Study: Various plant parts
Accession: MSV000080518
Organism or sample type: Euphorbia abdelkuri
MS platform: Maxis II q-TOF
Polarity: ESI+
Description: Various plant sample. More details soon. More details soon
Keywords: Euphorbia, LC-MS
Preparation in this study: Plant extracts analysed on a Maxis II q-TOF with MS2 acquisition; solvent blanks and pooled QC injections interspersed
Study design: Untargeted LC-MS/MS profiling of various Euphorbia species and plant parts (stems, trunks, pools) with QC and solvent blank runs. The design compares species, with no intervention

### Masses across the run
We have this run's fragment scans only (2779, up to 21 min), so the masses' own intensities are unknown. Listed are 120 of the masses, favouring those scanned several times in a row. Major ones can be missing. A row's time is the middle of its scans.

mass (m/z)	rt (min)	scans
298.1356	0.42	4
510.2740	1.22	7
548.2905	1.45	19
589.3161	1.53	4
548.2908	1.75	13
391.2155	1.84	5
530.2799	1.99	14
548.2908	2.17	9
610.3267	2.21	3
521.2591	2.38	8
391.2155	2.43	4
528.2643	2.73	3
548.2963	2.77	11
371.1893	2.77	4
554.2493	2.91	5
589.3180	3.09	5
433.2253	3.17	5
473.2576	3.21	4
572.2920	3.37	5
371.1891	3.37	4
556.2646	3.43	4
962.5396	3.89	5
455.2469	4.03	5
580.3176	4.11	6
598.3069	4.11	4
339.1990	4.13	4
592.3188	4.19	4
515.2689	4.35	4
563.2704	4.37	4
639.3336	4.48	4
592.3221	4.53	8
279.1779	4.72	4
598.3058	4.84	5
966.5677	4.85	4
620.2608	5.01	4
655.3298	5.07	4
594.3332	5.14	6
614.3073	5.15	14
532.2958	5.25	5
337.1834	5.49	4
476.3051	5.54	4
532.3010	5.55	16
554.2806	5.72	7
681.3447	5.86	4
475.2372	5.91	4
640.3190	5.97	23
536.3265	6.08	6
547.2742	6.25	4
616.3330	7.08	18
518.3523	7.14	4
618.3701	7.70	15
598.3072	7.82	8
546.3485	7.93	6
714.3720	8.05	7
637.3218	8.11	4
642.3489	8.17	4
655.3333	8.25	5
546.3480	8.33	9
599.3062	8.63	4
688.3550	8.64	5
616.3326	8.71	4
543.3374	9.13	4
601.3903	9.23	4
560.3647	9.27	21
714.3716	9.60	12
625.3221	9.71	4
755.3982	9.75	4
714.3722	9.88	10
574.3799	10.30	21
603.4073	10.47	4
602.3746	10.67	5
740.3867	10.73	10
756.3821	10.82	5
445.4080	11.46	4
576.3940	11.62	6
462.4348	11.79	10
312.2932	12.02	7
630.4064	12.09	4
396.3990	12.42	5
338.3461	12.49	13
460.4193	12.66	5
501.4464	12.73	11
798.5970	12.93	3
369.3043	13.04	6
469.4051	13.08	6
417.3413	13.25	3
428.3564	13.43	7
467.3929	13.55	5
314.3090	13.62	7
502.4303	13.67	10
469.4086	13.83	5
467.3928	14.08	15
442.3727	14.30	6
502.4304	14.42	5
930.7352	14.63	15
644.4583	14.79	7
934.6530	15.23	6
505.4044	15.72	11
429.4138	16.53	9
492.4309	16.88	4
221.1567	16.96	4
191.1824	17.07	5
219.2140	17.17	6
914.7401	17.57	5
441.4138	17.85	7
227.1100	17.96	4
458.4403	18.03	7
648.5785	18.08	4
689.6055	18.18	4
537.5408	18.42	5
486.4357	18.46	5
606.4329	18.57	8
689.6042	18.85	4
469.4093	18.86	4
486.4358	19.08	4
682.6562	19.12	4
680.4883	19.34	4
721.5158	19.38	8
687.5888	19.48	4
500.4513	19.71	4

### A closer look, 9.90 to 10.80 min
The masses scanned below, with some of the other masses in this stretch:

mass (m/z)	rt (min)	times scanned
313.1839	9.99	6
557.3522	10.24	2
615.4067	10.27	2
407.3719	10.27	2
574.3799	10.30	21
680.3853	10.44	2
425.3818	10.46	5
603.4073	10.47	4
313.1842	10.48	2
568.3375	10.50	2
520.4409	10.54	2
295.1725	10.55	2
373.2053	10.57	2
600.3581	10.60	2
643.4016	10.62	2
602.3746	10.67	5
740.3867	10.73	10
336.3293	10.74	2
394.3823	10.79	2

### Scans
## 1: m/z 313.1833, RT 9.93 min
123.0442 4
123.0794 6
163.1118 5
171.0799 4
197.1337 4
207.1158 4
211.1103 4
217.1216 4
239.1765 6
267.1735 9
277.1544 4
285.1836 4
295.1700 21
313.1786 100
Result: Tentative composition C20H25O3+. This scan alone may not settle the call.
Peaks: 285.1836 C19H25O2+ (CO lost); 267.1735 C19H23O+ (CH2O2 lost); 239.1765 C18H23+ (C2H2O3 lost); 217.1216 C14H17O2+ (C6H8O lost); 211.1103 C15H15O+; 207.1158 C16H15+; 197.1337 C15H17+; 171.0799 C12H11O+; 163.1118 C11H15O+; 123.0794 C8H11O+; 123.0442 C7H7O2+

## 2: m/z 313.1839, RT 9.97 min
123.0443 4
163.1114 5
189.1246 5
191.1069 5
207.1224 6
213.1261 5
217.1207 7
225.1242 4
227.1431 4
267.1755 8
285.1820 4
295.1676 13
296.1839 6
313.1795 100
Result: Precursor loses CH2O2 to 267.1755. No confident formula. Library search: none.

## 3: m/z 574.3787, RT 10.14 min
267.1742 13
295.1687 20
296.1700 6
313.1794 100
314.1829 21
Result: Likely formula C33H48O7 ([M+NH4]+, ion C33H52NO7+).
Peaks: 267.1742 C19H23O+

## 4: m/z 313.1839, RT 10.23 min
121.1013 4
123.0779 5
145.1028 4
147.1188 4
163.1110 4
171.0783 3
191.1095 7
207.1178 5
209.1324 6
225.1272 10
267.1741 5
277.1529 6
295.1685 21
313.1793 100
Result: No confident formula. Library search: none.

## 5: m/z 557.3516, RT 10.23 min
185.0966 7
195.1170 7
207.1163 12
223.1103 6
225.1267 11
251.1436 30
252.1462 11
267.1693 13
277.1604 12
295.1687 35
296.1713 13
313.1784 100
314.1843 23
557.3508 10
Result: Comes out with scan 3, and the two masses fit one molecule, C33H48O7, as [M+NH4]+ there and [M+H]+ here. The ion is then C33H49O7+.
Peaks: 557.3508 C33H49O7+ precursor; 277.1604 C20H21O+; 251.1436 C18H19O+; 225.1267 C16H17O+; 223.1103 C16H15O+; 207.1163 C16H15+; 195.1170 C15H15+; 185.0966 C13H13O+

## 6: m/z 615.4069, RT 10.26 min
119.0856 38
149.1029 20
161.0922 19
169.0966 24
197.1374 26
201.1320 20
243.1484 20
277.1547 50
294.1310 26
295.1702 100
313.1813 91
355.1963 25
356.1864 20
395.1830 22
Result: Tentative composition C35H55N2O7+. This ion alone may not settle the call.
Peaks: 395.1830 C19H27N2O7+; 356.1864 C21H26NO4+; 294.1310 C15H20NO5+; 277.1547 C15H21N2O3+; 243.1484 C15H19N2O+; 169.0966 C8H13N2O2+; 161.0922 C6H13N2O3+; 119.0856 C9H11+

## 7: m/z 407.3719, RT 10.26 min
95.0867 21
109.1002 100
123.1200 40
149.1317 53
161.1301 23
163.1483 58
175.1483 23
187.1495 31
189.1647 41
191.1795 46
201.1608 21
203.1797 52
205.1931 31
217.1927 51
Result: Ion formula C30H47+; adduct and structure open. This scan alone may not settle the call.
Peaks: 217.1927 C16H25+; 205.1931 C15H25+; 203.1797 C15H23+; 191.1795 C14H23+; 189.1647 C14H21+; 187.1495 C14H19+; 175.1483 C13H19+; 163.1483 C12H19+; 149.1317 C11H17+; 109.1002 C8H13+; 95.0867 C7H11+

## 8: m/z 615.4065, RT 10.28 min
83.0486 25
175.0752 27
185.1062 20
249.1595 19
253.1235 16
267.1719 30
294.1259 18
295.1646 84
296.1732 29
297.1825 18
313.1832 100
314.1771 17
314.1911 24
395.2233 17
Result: Tentative composition C35H55N2O7+. This ion alone may not settle the call.
Peaks: 395.2233 C25H31O4+; 314.1911 C23H24N+; 294.1259 C22H16N+; 253.1235 C17H17O2+; 249.1595 C14H21N2O2+; 185.1062 C12H13N2+; 175.0752 C11H11O2+; 83.0486 C5H7O+

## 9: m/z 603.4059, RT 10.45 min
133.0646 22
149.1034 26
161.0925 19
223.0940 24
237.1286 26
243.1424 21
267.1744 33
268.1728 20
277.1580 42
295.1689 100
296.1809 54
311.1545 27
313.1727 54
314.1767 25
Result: Tentative composition C34H55N2O7+. This ion alone may not settle the call.
Peaks: 311.1545 C22H19N2+; 277.1580 C20H21O+; 268.1728 C11H26NO6+; 267.1744 C19H23O+; 237.1286 C17H17O+; 161.0925 C6H13N2O3+; 133.0646 C9H9O+

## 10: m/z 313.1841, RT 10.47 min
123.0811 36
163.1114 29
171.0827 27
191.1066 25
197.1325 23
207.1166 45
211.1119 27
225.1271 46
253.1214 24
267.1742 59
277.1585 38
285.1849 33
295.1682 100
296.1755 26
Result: Tentative composition C20H25O3+.
Peaks: 285.1849 C19H25O2+ (CO lost); 277.1585 C20H21O+ (2 H2O lost); 267.1742 C19H23O+ (CH2O2 lost); 253.1214 C17H17O2+ (C3H8O lost); 225.1271 C16H17O+ (C4H8O2 lost); 211.1119 C15H15O+; 207.1166 C16H15+; 197.1325 C15H17+; 191.1066 C12H15O2+; 163.1114 C11H15O+; 123.0811 C8H11O+

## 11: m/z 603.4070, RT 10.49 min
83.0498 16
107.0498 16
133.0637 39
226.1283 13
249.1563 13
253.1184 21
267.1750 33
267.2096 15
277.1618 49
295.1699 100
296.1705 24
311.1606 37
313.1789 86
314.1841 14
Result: Tentative composition C34H55N2O7+. This ion alone may not settle the call.
Peaks: 277.1618 C13H25O6+; 267.2096 C20H27+; 267.1750 C19H23O+; 253.1184 C12H17N2O4+; 226.1283 C8H20NO6+; 133.0637 C9H9O+; 107.0498 C7H7O+; 83.0498 C5H7O+

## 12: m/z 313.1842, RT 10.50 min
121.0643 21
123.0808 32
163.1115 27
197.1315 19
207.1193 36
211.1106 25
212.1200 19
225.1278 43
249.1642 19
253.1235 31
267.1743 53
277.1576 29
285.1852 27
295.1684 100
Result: Tentative composition C20H25O3+.
Peaks: 285.1852 C19H25O2+ (CO lost); 277.1576 C20H21O+ (2 H2O lost); 267.1743 C19H23O+ (CH2O2 lost); 253.1235 C17H17O2+ (C3H8O lost); 249.1642 C19H21+ (CH2O2 + H2O lost); 225.1278 C16H17O+ (C4H8O2 lost); 211.1106 C15H15O+; 197.1315 C15H17+; 163.1115 C11H15O+; 123.0808 C8H11O+; 121.0643 C8H9O+

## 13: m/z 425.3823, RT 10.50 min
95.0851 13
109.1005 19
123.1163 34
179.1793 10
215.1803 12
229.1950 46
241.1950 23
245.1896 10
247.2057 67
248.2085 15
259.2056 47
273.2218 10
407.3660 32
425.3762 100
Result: Ion formula C30H49O+; adduct and structure open. This scan alone may not settle the call.
Peaks: 425.3762 C30H49O+ precursor; 407.3660 C30H47+ (H2O lost); 273.2218 C19H29O+; 259.2056 C18H27O+; 247.2057 C17H27O+; 245.1896 C17H25O+; 241.1950 C18H25+; 229.1950 C17H25+; 215.1803 C16H23+; 179.1793 C13H23+; 123.1163 C9H15+; 109.1005 C8H13+; 95.0851 C7H11+

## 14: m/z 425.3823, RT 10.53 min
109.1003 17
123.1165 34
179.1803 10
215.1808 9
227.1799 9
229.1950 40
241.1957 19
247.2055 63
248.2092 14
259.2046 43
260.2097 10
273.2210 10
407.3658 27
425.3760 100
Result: Ion formula C30H49O+; adduct and structure open. This scan alone may not settle the call.
Peaks: 425.3760 C30H49O+ precursor; 407.3658 C30H47+ (H2O lost); 273.2210 C19H29O+; 259.2046 C18H27O+; 247.2055 C17H27O+; 241.1957 C18H25+; 229.1950 C17H25+; 227.1799 C17H23+; 215.1808 C16H23+; 179.1803 C13H23+; 123.1165 C9H15+; 109.1003 C8H13+

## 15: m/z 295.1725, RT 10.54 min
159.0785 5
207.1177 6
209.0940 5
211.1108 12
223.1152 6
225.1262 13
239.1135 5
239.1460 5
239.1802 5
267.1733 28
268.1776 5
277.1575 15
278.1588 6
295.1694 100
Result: Tentative composition C20H23O2+.
Peaks: 277.1575 C20H21O+ (H2O lost); 267.1733 C19H23O+ (CO lost); 239.1802 C18H23+ (C2O2 lost); 225.1262 C16H17O+ (C4H6O lost); 211.1108 C15H15O+ (C5H8O lost); 209.0940 C15H13O+ (C5H10O lost); 207.1177 C16H15+ (C4H8O2 lost); 159.0785 C11H11O+

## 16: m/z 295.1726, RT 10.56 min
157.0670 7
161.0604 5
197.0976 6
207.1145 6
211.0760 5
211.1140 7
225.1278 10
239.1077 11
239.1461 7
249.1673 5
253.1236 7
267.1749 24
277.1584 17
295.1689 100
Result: Tentative composition C20H23O2+.
Peaks: 277.1584 C20H21O+ (H2O lost); 267.1749 C19H23O+ (CO lost); 253.1236 C17H17O2+ (C3H6 lost); 239.1077 C16H15O2+ (C4H8 lost); 225.1278 C16H17O+ (C4H6O lost); 211.0760 C14H11O2+ (C6H12 lost); 207.1145 C16H15+ (C4H8O2 lost); 197.0976 C14H13O+ (C6H10O lost); 161.0604 C10H9O2+

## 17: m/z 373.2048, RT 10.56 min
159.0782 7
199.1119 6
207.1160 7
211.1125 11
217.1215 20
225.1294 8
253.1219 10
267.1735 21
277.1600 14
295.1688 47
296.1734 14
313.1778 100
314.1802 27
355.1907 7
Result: Tentative composition C22H29O5+.
Peaks: 355.1907 C22H27O4+ (H2O lost); 277.1600 C20H21O+; 267.1735 C19H23O+; 253.1219 C17H17O2+; 225.1294 C16H17O+; 217.1215 C14H17O2+; 211.1125 C15H15O+; 207.1160 C16H15+; 199.1119 C14H15O+

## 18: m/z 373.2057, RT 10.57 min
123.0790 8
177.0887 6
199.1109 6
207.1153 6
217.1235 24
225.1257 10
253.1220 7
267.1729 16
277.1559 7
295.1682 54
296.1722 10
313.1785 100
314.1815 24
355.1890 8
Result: Likely formula C22H28O5 ([M+H]+, ion C22H29O5+).
Peaks: 355.1890 C22H27O4+ (H2O lost); 277.1559 C20H21O+; 267.1729 C19H23O+; 253.1220 C17H17O2+; 225.1257 C16H17O+; 217.1235 C14H17O2+; 207.1153 C16H15+; 199.1109 C14H15O+; 177.0887 C11H13O2+; 123.0790 C8H11O+

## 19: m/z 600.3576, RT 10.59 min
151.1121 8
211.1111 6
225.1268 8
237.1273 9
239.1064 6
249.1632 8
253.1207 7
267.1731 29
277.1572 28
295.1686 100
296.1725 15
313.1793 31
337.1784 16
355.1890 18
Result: Likely formula C34H46O8 ([M+NH4]+, ion C34H50NO8+). Likely class: Prenol lipids. This scan alone may not settle the call.
Peaks: 355.1890 C22H27O4+; 337.1784 C22H25O3+; 277.1572 C20H21O+; 267.1731 C19H23O+; 253.1207 C17H17O2+; 249.1632 C19H21+; 239.1064 C16H15O2+; 237.1273 C17H17O+; 225.1268 C16H17O+; 211.1111 C15H15O+; 151.1121 C10H15O+

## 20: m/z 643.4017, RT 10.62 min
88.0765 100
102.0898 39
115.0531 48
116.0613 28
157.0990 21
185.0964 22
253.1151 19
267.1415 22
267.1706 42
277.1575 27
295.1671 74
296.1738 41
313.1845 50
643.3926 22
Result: Tentative composition C36H55N2O8+. This ion alone may not settle the call.
Peaks: 643.3926 C36H55N2O8+ precursor; 277.1575 C20H21O+; 267.1415 C11H23O7+; 185.0964 C13H13O+; 157.0990 C12H13+; 115.0531 C9H7+; 102.0898 C5H12NO+; 88.0765 C4H10NO+

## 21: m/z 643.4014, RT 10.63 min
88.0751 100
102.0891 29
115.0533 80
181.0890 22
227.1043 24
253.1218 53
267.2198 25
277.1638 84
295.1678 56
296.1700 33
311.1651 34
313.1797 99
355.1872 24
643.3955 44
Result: Tentative composition C36H55N2O8+. This ion alone may not settle the call.
Peaks: 643.3955 C36H55N2O8+ precursor; 311.1651 C20H23O3+; 296.1700 C12H26NO7+; 277.1638 C13H25O6+; 253.1218 C17H17O2+; 115.0533 C9H7+; 88.0751 C4H10NO+

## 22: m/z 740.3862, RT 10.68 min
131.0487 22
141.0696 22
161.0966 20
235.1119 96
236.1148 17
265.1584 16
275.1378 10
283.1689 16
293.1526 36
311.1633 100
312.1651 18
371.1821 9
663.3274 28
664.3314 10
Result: Tentative formulas, best first: C37H58NO14+, score 0.13. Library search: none.

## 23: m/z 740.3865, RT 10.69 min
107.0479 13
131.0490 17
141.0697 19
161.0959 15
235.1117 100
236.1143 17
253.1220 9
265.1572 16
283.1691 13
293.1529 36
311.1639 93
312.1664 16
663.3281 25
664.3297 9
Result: Tentative formulas, best first: C37H58NO14+, score 0.13. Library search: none.

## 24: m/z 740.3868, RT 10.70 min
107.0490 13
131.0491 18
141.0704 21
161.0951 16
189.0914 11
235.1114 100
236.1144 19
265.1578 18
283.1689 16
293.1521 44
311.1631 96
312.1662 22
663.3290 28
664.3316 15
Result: Tentative formulas, best first: C37H58NO14+, score 0.15. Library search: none.

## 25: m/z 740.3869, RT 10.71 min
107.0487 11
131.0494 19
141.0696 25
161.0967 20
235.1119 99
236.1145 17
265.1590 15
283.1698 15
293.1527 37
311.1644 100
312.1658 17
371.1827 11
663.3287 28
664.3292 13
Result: Tentative formulas, best first: C37H58NO14+, score 0.15. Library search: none.

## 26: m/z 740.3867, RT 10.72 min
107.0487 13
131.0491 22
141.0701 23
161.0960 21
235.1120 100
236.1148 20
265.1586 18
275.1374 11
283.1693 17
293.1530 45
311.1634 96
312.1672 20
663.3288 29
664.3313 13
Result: Tentative formulas, best first: C37H58NO14+, score 0.15. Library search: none.

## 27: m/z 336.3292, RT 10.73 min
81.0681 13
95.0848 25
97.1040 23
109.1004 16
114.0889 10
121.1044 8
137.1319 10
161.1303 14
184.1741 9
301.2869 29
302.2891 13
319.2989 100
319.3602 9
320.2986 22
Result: Tentative composition C22H42NO+.
Peaks: 319.2989 C22H39O+ (NH3 lost); 301.2869 C22H37+ (H2O + NH3 lost); 161.1303 C12H17+; 137.1319 C10H17+; 109.1004 C8H13+; 95.0848 C7H11+; 81.0681 C6H9+

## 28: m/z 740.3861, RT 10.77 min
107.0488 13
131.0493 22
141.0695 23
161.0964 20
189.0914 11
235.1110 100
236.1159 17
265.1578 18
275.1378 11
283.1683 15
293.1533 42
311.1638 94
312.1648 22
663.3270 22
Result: Tentative formulas, best first: C37H58NO14+, score 0.16. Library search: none.

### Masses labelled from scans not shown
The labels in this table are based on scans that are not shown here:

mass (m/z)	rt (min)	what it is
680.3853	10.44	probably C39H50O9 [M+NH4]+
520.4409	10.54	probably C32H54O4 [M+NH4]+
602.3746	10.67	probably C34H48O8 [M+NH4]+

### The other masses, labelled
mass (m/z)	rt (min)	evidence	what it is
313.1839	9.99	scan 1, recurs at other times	tentatively C20H25O3+ (perhaps background, or a peak's tail)
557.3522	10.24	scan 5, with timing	probably [M+H]+ of the molecule that gives 574.3799 (C33H48O7)
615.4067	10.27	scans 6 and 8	tentatively C35H55N2O7+
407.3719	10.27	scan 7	probably C30H47+
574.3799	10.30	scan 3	probably C33H48O7 [M+NH4]+
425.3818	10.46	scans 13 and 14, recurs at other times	probably C30H49O+ (perhaps background, or a peak's tail)
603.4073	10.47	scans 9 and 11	tentatively C34H55N2O7+
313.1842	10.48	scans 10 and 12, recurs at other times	tentatively C20H25O3+ (perhaps background, or a peak's tail)
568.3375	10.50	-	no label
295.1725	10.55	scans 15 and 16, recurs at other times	tentatively C20H23O2+ (perhaps background, or a peak's tail)
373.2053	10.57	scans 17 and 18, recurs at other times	probably C22H28O5 [M+H]+ (perhaps background, or a peak's tail)
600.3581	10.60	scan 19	probably C34H46O8 [M+NH4]+
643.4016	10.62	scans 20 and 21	tentatively C36H55N2O8+
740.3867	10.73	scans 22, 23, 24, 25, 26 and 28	no label
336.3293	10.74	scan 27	tentatively C22H42NO+
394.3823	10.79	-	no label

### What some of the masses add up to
- At 10.30 min, 2 masses probably come from one molecule, C33H48O7: 574.3799 [M+NH4]+ and 557.3522 [M+H]+.